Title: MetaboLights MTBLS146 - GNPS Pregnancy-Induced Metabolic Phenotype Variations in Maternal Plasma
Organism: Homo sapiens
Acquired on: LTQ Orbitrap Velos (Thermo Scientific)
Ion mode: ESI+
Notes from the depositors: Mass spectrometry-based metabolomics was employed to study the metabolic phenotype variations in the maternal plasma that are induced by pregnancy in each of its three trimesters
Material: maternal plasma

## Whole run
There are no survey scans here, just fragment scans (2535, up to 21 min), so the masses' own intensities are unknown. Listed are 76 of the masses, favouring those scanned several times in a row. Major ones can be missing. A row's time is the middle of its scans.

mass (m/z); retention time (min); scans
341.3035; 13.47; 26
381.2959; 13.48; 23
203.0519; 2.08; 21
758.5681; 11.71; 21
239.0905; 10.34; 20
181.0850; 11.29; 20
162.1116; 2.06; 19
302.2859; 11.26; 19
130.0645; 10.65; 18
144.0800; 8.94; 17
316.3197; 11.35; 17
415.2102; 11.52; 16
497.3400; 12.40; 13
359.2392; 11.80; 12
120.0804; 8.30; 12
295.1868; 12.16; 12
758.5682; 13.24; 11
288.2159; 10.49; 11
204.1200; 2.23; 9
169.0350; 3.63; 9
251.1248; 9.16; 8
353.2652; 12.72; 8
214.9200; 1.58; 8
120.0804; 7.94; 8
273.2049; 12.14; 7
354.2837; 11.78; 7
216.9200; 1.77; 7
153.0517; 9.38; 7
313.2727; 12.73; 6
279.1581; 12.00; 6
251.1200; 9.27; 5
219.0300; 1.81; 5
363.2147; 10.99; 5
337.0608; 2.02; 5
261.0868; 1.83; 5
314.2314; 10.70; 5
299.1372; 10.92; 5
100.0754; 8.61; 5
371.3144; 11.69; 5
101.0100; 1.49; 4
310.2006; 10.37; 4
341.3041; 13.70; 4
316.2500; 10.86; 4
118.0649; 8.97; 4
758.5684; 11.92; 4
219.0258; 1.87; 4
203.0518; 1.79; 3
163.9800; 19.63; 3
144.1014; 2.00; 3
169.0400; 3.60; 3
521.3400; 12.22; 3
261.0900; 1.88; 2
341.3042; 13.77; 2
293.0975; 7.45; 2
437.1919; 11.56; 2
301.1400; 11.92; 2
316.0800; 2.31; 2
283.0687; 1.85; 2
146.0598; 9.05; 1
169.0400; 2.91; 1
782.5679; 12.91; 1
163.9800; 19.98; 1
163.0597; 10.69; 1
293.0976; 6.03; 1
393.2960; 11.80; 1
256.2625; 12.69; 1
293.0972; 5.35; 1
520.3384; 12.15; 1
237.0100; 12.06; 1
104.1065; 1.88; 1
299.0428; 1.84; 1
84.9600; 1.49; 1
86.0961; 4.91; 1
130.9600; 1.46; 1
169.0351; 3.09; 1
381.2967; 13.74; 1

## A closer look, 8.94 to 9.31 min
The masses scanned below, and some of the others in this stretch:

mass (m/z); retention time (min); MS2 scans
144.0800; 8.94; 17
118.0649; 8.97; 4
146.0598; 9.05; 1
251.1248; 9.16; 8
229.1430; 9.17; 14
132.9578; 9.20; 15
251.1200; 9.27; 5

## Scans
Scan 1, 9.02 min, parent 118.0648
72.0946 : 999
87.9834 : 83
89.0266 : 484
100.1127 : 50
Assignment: Tentative composition C8H8N+. This scan alone may not settle the call. Some main peaks are unassigned, so the spectrum may be mixed.

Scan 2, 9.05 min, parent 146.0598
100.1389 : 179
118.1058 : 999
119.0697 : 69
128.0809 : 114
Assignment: Tentative composition C9H8NO+. This scan alone may not settle the call. Some main peaks are unassigned, so the spectrum may be mixed.

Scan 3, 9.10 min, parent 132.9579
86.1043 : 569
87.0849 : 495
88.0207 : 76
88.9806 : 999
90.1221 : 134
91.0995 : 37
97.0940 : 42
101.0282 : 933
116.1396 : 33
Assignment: Likely inorganic or metal-containing ion. This scan alone may not settle the call.

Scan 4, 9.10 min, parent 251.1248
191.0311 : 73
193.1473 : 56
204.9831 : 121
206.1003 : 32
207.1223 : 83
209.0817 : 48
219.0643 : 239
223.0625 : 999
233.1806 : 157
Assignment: Tentative composition C12H20NaO4+. Another ion of the same compound would help confirm this. Some main peaks are unassigned, so the spectrum may be mixed.

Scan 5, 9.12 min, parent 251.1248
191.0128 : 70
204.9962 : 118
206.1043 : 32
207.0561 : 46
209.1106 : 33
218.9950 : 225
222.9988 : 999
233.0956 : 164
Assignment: Tentative composition C12H20NaO4+. Another ion of the same compound would help confirm this. Some main peaks are unassigned, so the spectrum may be mixed.

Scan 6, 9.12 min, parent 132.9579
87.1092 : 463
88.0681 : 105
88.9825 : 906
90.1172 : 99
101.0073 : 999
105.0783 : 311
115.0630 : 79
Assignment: Likely inorganic or metal-containing ion. This scan alone may not settle the call.

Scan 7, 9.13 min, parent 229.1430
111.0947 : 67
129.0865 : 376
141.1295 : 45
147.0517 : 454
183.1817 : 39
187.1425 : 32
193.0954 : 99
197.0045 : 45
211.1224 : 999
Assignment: Tentative composition C12H21O4+. This scan alone may not settle the call. Some main peaks are unassigned, so the spectrum may be mixed.

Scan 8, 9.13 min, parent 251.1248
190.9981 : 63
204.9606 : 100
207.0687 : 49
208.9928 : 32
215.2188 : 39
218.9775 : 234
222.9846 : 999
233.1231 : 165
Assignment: Tentative composition C12H20NaO4+. Another ion of the same compound would help confirm this. Some main peaks are unassigned, so the spectrum may be mixed.

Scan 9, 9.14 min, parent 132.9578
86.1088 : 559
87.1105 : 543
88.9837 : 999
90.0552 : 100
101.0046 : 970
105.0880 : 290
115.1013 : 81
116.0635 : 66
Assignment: Likely inorganic or metal-containing ion. This scan alone may not settle the call.

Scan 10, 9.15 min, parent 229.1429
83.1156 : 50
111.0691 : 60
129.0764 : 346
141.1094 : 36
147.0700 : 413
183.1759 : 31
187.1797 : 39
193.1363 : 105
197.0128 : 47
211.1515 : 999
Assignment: Composition C12H21O4+; not identified further. This scan alone may not settle the call. Some main peaks are unassigned, so the spectrum may be mixed.

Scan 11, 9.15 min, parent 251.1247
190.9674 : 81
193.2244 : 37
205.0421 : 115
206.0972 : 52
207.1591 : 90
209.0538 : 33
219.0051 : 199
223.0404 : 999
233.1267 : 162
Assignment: Composition C12H20NaO4+; not identified further. Another ion of the same compound would help confirm this. Some main peaks are unassigned, so the spectrum may be mixed.

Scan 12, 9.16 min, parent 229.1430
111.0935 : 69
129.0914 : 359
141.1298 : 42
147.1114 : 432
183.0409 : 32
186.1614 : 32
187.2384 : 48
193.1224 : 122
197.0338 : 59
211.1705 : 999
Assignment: Tentative composition C12H21O4+. This scan alone may not settle the call. Some main peaks are unassigned, so the spectrum may be mixed.

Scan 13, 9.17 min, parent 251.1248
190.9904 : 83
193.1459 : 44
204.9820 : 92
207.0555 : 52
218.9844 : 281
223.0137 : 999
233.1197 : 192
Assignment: Composition C12H20NaO4+; not identified further. Another ion of the same compound would help confirm this. Some main peaks are unassigned, so the spectrum may be mixed.

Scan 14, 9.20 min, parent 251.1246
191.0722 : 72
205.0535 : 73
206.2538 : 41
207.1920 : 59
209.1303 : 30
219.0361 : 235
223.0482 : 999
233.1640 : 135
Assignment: Tentative composition C12H20NaO4+. Another ion of the same compound would help confirm this. Some main peaks are unassigned, so the spectrum may be mixed.

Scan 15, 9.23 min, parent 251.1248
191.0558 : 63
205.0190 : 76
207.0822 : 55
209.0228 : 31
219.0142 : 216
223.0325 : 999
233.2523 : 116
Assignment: Tentative composition C12H20NaO4+. Another ion of the same compound would help confirm this. Some main peaks are unassigned, so the spectrum may be mixed.

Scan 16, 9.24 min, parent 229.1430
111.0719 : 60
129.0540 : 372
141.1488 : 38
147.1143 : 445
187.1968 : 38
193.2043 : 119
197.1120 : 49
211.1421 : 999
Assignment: Tentative composition C12H21O4+. This scan alone may not settle the call. Some main peaks are unassigned, so the spectrum may be mixed.

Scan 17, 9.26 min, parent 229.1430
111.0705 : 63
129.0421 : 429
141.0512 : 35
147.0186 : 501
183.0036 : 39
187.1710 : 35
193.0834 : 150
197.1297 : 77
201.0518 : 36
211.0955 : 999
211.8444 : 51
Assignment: Composition C12H21O4+; not identified further. This scan alone may not settle the call. Some main peaks are unassigned, so the spectrum may be mixed.

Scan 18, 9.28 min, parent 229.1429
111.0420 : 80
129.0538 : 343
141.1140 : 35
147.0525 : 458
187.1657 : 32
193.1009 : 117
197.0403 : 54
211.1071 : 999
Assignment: Tentative composition C12H21O4+. This scan alone may not settle the call. Some main peaks are unassigned, so the spectrum may be mixed.

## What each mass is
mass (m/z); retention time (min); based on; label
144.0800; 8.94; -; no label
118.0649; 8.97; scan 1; tentatively C8H8N+ (the spectrum may be mixed)
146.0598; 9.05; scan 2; tentatively C9H8NO+ (the spectrum may be mixed)
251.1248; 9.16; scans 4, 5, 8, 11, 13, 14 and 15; tentatively C12H20NaO4+ (the spectrum may be mixed)
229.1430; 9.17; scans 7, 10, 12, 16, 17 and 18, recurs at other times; tentatively C12H21O4+ (the spectrum may be mixed) (perhaps background, or a peak's tail)
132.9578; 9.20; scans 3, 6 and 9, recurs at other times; probably an inorganic or metal-containing ion (perhaps background, or a peak's tail)
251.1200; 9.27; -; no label